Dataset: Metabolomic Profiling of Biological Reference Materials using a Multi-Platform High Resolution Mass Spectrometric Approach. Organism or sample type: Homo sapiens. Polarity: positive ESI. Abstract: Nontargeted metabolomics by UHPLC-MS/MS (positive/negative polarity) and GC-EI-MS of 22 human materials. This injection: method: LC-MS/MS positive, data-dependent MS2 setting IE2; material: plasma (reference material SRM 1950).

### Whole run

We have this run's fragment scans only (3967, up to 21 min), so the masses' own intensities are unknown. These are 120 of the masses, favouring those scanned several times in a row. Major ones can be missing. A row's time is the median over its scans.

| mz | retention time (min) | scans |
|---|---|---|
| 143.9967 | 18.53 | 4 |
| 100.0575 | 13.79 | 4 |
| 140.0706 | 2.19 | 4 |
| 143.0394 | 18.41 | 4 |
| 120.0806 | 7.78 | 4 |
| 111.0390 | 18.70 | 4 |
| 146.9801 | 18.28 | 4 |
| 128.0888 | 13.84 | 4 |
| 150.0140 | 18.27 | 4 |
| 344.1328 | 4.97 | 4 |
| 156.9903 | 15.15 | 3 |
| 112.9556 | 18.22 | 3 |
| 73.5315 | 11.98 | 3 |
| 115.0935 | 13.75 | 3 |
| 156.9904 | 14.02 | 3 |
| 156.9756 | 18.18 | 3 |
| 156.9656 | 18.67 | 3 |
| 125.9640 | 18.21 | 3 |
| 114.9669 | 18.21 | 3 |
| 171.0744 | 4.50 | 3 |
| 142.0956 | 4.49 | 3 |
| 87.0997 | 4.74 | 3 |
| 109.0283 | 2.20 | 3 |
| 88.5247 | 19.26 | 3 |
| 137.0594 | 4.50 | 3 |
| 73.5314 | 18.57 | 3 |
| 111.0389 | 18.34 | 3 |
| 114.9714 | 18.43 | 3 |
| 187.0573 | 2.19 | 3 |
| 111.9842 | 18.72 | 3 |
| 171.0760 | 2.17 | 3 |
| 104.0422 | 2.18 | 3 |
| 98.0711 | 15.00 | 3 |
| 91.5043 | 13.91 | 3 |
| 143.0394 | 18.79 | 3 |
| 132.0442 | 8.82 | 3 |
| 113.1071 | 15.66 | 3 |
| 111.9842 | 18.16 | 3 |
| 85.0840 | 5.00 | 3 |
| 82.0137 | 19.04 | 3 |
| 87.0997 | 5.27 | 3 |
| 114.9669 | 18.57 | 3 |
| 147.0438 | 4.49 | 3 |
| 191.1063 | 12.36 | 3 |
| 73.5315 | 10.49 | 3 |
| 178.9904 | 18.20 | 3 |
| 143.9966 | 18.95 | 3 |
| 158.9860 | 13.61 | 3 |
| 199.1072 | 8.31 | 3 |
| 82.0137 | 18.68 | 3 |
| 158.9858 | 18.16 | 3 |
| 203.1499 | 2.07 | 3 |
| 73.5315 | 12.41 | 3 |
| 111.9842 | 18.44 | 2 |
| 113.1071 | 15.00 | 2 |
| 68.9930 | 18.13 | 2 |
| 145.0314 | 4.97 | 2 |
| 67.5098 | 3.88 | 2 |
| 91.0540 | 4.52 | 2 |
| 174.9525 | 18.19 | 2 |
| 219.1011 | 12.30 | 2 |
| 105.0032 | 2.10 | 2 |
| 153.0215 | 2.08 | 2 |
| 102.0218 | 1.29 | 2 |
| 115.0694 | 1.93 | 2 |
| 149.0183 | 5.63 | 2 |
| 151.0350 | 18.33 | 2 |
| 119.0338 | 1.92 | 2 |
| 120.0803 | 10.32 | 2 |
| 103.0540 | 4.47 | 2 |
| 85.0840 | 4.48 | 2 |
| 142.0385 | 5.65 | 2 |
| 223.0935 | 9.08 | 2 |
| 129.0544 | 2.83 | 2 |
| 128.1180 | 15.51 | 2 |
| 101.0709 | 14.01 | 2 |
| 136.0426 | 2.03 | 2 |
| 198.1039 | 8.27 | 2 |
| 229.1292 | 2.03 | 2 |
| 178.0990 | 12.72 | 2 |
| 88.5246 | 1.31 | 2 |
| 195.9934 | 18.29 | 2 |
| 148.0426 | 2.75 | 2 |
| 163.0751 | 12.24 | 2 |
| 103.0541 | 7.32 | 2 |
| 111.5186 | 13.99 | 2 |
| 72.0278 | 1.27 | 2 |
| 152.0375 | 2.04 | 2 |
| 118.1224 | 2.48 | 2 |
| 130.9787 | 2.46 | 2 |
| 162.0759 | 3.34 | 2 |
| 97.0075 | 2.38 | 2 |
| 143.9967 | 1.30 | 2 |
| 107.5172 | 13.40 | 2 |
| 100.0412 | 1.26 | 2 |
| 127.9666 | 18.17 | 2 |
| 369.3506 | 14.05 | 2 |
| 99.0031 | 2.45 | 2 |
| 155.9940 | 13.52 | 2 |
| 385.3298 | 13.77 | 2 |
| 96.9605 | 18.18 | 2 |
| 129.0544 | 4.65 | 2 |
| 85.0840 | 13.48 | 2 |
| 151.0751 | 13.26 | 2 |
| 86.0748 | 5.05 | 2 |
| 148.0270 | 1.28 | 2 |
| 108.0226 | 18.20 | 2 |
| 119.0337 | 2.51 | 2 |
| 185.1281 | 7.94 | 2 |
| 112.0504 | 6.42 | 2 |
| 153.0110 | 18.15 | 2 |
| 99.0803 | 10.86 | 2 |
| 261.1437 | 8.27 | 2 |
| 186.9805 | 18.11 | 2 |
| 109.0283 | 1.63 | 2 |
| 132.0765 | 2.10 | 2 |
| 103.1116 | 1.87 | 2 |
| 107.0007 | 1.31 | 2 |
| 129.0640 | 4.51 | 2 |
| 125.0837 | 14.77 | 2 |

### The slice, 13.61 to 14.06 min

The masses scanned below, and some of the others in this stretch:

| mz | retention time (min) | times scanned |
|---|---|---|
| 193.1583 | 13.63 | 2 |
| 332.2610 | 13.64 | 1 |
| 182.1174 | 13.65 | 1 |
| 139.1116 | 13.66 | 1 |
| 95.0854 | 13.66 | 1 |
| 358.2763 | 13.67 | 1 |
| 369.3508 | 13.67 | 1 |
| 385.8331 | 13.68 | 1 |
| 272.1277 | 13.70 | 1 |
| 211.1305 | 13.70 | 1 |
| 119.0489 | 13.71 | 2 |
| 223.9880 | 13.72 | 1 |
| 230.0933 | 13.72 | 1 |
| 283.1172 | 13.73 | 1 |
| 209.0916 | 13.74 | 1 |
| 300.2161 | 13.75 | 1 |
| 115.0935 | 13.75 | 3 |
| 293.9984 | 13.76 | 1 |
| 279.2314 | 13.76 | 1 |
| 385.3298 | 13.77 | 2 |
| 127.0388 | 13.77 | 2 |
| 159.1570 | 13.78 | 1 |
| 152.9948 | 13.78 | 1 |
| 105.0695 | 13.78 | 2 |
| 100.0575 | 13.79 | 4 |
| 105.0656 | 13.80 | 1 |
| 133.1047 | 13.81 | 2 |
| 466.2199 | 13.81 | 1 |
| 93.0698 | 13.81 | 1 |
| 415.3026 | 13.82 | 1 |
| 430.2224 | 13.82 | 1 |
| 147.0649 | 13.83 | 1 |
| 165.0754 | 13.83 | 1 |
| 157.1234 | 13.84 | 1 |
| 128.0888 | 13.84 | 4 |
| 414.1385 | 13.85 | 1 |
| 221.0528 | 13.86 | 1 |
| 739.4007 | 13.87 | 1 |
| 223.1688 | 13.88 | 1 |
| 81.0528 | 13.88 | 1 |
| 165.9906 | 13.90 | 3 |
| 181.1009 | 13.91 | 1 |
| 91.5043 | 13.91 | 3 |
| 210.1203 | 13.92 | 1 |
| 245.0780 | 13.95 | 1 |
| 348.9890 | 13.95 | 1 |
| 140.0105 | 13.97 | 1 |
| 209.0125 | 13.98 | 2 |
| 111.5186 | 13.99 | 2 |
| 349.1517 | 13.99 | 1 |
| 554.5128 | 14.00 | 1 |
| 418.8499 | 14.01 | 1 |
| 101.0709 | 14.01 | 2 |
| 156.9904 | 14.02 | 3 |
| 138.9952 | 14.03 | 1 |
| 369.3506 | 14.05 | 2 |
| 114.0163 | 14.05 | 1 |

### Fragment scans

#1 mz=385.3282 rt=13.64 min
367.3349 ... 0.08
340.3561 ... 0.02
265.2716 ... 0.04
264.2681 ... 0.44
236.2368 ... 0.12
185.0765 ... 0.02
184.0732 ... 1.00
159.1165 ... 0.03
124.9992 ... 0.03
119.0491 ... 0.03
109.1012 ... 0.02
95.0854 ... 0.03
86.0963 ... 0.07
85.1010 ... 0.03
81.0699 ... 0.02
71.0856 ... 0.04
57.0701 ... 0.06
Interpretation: Small ions: 86.0963 C5H12N+, 57.0701 C4H9+.

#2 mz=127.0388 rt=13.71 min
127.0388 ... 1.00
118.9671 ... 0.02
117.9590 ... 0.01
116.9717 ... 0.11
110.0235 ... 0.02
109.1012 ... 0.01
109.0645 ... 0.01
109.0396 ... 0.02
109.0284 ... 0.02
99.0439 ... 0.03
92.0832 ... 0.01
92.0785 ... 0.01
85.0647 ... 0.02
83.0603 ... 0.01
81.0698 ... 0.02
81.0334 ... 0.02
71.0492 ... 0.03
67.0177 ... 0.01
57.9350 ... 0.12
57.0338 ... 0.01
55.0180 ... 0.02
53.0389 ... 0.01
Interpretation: Composition C6H7O3+; not identified further.

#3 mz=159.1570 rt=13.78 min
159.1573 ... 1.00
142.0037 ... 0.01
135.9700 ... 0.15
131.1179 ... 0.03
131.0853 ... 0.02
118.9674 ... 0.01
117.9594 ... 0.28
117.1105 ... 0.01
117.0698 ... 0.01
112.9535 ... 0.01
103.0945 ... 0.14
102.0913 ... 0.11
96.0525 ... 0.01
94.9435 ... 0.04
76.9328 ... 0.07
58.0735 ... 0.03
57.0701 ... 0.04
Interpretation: Tentative composition C9H20NO+. What was isolated is the M+1 isotope of that ion.

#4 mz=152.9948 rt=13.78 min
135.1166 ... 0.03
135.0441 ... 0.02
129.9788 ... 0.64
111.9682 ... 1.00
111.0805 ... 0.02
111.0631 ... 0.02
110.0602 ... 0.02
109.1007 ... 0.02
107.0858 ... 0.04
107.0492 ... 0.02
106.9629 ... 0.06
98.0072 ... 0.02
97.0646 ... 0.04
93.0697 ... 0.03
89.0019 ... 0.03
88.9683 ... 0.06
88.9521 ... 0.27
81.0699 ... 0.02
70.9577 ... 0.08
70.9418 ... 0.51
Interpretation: Reads as inorganic or metal-containing ion. Estimated probability 0.80.

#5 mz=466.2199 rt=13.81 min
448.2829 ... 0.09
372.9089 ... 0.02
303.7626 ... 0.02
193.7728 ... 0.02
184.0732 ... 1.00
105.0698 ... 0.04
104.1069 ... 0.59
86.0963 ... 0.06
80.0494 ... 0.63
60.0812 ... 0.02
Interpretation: Tentative composition C20H37NO9P+. Estimated probability 0.75.
Peak assignments:
80.0494 = C5H6N+
86.0963 = C5H12N+
104.1069 = C5H14NO+
184.0732 = C5H15NO4P+

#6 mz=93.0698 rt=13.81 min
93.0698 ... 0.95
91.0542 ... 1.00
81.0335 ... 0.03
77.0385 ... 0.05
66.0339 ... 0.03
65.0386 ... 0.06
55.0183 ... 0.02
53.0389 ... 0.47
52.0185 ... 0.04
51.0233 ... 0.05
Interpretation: Composition C7H9+; not identified further.

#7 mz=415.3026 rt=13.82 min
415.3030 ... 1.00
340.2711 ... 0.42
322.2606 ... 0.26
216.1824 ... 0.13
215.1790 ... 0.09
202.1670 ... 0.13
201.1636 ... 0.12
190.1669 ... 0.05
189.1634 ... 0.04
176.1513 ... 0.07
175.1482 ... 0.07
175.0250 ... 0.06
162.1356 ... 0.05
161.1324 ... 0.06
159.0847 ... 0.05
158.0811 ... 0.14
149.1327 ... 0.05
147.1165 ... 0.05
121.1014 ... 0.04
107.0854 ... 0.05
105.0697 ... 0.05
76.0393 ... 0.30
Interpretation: Composition C26H40NO3+; not identified further. What was isolated is the M+1 isotope of that ion.

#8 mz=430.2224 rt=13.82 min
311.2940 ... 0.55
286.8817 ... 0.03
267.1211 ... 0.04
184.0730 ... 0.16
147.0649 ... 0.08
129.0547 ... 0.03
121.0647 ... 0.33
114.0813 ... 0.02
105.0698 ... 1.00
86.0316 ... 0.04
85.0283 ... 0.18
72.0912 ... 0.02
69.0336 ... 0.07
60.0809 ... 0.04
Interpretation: Small ions: 121.0647 C8H9O+, 105.0698 C8H9+, 85.0283 C4H5O2+, 69.0336 C4H5O+.

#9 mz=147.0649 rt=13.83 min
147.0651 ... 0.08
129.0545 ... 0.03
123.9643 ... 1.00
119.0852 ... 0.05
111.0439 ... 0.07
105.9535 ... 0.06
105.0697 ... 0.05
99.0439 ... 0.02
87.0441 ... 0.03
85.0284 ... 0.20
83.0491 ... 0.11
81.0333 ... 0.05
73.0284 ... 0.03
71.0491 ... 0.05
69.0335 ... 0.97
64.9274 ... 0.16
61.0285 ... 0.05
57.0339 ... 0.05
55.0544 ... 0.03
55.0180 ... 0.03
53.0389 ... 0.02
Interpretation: Composition C6H11O4+; not identified further. Estimated probability 1.00.
Chance of each structure:
Isosorbide, OC1COC2C(O)COC12 as [M+H]+: 21%
1,5-anhydro-glucitol, OCC1OCC(O)C(O)C1O as [M+H-H2O]+: 8%
Arabino-2-deoxyhexose, OCC1OC(O)CC(O)C1O as [M+H-H2O]+: 7%
2-[(1R)-1,2-dihydroxyethyl]oxolane-3,4-diol, OCC(O)C1OCC(O)C1O as [M+H-H2O]+: 5%
5-[(1R)-1,2-dihydroxyethyl]oxolane-2,4-diol, OCC(O)C1OC(O)CC1O as [M+H-H2O]+: 3%
not listed: 56%
Peak assignments:
57.0339 = C3H5O+ (loss of C3H6O3)
61.0285 = C2H5O2+ (loss of C4H6O2)
69.0335 = C4H5O+ (loss of C2H6O3)
71.0491 = C4H7O+ (loss of C2H4O3)
81.0333 = C5H5O+
83.0491 = C5H7O+ (loss of CH2O2 + H2O)
85.0284 = C4H5O2+ (loss of C2H6O2)
111.0439 = C6H7O2+ (loss of 2 H2O)
147.0651 = C6H11O4+ precursor

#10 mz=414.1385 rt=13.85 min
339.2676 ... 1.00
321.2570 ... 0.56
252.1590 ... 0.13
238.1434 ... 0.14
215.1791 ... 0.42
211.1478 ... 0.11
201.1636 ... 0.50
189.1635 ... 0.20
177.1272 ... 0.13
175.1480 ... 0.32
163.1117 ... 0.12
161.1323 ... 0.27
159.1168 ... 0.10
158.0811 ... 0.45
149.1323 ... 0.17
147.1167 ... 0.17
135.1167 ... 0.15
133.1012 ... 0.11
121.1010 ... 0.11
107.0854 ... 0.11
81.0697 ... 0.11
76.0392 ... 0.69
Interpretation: Small ions: 163.1117 C11H15O+, 161.1323 C12H17+, 159.1168 C12H15+, 158.0811 C7H12NO3+, 149.1323 C11H17+, 147.1167 C11H15+, 135.1167 C10H15+, 133.1012 C10H13+, 121.1010 C9H13+, 107.0854 C8H11+, 81.0697 C6H9+, 76.0392 C2H6NO2+.

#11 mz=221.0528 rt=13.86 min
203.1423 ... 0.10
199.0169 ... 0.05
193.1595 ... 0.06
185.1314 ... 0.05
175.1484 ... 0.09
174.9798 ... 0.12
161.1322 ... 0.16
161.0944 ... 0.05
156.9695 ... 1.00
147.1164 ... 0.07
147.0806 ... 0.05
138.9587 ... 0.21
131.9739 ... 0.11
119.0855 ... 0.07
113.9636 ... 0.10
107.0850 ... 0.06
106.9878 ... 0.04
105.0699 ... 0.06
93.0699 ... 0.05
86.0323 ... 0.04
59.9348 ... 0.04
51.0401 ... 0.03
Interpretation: No annotation.

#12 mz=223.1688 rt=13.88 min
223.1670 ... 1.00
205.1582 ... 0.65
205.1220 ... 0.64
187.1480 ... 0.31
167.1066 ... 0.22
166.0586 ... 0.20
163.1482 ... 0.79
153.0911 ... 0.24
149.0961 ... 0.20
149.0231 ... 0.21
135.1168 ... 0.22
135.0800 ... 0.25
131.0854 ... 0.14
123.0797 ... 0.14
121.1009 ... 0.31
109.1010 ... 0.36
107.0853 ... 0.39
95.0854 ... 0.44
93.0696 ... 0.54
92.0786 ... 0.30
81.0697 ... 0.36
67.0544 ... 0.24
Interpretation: Neutral losses: H2O to 205.1582, 2 H2O to 187.1480, C4H8 to 167.1066, C2H4O2 to 163.1482. Small ions: 167.1066 C10H15O2+, 163.1482 C12H19+, 153.0911 C9H13O2+, 149.0961 C10H13O+, 135.1168 C10H15+, 135.0800 C9H11O+, 121.1009 C9H13+, 109.1010 C8H13+, 107.0853 C8H11+, 95.0854 C7H11+, 93.0696 C7H9+, 81.0697 C6H9+, 67.0544 C5H7+.

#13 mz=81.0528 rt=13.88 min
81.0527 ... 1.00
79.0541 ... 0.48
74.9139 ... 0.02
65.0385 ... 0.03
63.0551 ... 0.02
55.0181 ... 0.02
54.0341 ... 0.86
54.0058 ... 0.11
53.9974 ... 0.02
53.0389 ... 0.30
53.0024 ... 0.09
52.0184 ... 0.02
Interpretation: No annotation.

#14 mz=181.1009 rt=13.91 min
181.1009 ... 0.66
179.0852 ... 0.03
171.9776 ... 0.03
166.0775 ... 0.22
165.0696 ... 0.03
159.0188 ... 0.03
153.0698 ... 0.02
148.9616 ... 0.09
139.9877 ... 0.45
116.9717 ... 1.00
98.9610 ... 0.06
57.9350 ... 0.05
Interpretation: Tentative composition C14H13+. The call may need more than this one scan. Some main peaks are unassigned, so the spectrum may be mixed.

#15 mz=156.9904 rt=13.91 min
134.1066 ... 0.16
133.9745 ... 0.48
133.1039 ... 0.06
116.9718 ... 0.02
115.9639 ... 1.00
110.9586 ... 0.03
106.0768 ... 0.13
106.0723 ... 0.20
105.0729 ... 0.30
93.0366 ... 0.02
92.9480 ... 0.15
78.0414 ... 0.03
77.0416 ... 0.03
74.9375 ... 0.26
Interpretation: Reads as inorganic or metal-containing ion. A better scan would help confirm this. Estimated probability 0.78.

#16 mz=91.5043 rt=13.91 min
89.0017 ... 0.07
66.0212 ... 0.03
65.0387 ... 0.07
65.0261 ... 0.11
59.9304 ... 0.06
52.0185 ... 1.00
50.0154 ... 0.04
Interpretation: Unknown.

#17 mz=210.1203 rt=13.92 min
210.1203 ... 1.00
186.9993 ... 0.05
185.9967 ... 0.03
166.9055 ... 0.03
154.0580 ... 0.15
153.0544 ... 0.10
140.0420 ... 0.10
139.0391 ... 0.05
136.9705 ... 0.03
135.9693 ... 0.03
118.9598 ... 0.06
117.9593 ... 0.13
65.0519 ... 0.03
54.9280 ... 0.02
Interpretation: Composition C12H17O3+; not identified further. What was isolated is the M+1 isotope of that ion.

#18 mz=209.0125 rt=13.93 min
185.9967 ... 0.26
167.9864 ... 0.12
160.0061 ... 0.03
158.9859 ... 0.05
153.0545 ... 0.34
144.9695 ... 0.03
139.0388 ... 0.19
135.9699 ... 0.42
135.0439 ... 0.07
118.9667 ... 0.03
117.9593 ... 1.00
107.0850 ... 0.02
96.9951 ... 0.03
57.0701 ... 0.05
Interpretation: Reads as inorganic or metal-containing ion. Estimated probability 0.80.

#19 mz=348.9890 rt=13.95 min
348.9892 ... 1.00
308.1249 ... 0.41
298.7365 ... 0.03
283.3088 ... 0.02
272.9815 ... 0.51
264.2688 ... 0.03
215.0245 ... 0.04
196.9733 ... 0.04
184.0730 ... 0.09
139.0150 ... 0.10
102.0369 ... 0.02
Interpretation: Tentatively Tris(1-chloro-2-propyl)phosphate, CC(CCl)OP(=O)(OC(C)CCl)OC(C)CCl (C9H18Cl3O4P, [M+Na]+).

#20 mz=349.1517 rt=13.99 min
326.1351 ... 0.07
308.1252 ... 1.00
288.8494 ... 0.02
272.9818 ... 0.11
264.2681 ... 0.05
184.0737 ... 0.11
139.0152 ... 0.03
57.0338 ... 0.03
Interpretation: Ranked ion formulas (unconfirmed): C19H22N2NaO3+ 0.09.

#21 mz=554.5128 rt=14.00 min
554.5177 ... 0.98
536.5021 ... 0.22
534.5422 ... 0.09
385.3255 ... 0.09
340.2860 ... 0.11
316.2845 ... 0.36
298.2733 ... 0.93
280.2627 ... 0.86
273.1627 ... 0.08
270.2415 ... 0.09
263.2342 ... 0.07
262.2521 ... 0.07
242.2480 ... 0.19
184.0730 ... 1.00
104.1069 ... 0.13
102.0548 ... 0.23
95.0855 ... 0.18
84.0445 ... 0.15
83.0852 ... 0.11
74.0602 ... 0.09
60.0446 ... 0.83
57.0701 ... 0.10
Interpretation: Neutral losses: H2O to 536.5021. Small ions: 104.1069 C5H14NO+, 102.0548 C4H8NO2+, 95.0855 C7H11+, 84.0445 C4H6NO+, 83.0852 C6H11+, 74.0602 C3H8NO+, 60.0446 C2H6NO+, 57.0701 C4H9+.

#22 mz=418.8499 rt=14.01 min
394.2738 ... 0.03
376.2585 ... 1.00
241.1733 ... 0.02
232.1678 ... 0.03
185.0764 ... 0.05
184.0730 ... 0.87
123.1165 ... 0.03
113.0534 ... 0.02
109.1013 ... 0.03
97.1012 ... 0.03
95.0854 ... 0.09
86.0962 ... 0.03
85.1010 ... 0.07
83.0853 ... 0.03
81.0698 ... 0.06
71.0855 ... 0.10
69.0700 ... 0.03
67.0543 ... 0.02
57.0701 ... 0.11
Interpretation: Small ions: 95.0854 C7H11+, 85.1010 C6H13+, 81.0698 C6H9+, 71.0855 C5H11+, 57.0701 C4H9+.

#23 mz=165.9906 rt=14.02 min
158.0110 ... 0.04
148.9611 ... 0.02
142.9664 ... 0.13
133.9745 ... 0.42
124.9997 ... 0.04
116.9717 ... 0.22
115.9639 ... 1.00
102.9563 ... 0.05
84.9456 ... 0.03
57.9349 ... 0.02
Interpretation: Reads as inorganic or metal-containing ion. Estimated probability 0.80.

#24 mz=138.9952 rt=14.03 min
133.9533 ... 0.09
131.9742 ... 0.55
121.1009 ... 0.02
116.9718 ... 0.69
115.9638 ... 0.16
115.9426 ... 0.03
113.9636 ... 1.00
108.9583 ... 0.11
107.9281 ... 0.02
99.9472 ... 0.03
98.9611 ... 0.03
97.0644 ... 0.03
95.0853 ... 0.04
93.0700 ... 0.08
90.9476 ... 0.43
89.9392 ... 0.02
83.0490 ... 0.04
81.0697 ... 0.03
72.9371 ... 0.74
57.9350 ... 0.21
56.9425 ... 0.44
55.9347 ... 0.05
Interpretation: Reads as inorganic or metal-containing ion. Estimated probability 0.80.

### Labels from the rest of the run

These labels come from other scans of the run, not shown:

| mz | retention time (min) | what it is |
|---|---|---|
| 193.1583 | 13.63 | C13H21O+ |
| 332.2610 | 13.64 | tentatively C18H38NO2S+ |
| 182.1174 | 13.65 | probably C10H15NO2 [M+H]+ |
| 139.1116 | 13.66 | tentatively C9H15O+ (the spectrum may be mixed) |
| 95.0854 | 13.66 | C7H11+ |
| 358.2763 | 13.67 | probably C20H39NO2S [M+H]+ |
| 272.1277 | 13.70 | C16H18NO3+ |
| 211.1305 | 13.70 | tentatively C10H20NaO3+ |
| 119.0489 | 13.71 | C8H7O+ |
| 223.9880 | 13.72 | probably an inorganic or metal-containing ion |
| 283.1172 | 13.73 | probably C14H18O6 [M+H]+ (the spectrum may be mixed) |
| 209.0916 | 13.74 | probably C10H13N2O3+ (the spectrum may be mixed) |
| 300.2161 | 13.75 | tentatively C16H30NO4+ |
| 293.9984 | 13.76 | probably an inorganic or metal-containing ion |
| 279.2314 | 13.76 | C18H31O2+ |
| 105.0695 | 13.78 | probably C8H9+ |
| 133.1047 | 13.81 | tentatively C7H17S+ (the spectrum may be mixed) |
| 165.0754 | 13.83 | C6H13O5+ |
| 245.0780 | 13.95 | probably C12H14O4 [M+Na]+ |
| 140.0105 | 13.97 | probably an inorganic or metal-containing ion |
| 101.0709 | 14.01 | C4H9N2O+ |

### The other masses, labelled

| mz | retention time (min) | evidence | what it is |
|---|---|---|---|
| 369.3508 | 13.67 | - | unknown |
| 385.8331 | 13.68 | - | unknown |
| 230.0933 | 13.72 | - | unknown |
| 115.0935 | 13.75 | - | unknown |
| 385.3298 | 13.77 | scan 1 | unknown |
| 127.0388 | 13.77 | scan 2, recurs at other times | probably C6H7O3+ (perhaps background, or a peak's tail) |
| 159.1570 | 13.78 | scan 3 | perhaps an isotope peak of C9H20NO+ |
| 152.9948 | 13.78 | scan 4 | probably an inorganic or metal-containing ion |
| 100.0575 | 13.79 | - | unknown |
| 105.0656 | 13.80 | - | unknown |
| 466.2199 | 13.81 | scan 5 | tentatively C20H37NO9P+ |
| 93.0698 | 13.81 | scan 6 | probably C7H9+ |
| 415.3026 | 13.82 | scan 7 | perhaps an isotope peak of C26H40NO3+ |
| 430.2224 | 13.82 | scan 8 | unknown |
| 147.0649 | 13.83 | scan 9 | C6H11O4+ |
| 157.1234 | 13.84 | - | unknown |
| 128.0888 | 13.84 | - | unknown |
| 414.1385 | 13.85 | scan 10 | unknown |
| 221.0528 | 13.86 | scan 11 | unknown |
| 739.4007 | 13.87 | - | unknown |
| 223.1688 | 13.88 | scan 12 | unknown |
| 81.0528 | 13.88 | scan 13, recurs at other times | unknown (perhaps background, or a peak's tail) |
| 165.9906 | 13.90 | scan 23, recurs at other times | probably an inorganic or metal-containing ion (perhaps background, or a peak's tail) |
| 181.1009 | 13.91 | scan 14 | tentatively C14H13+ (the spectrum may be mixed) |
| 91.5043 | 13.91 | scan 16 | unknown |
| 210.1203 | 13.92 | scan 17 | perhaps an isotope peak of C12H17O3+ |
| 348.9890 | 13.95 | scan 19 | tentatively Tris(1-chloro-2-propyl)phosphate, C9H18Cl3O4P [M+Na]+, usually a lab contaminant |
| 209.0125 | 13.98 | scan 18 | probably an inorganic or metal-containing ion |
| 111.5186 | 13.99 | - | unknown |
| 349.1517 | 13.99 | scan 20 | unknown |
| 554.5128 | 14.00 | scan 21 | unknown |
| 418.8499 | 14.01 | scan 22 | unknown |
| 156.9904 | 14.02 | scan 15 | probably an inorganic or metal-containing ion |
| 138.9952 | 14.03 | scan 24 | probably an inorganic or metal-containing ion |
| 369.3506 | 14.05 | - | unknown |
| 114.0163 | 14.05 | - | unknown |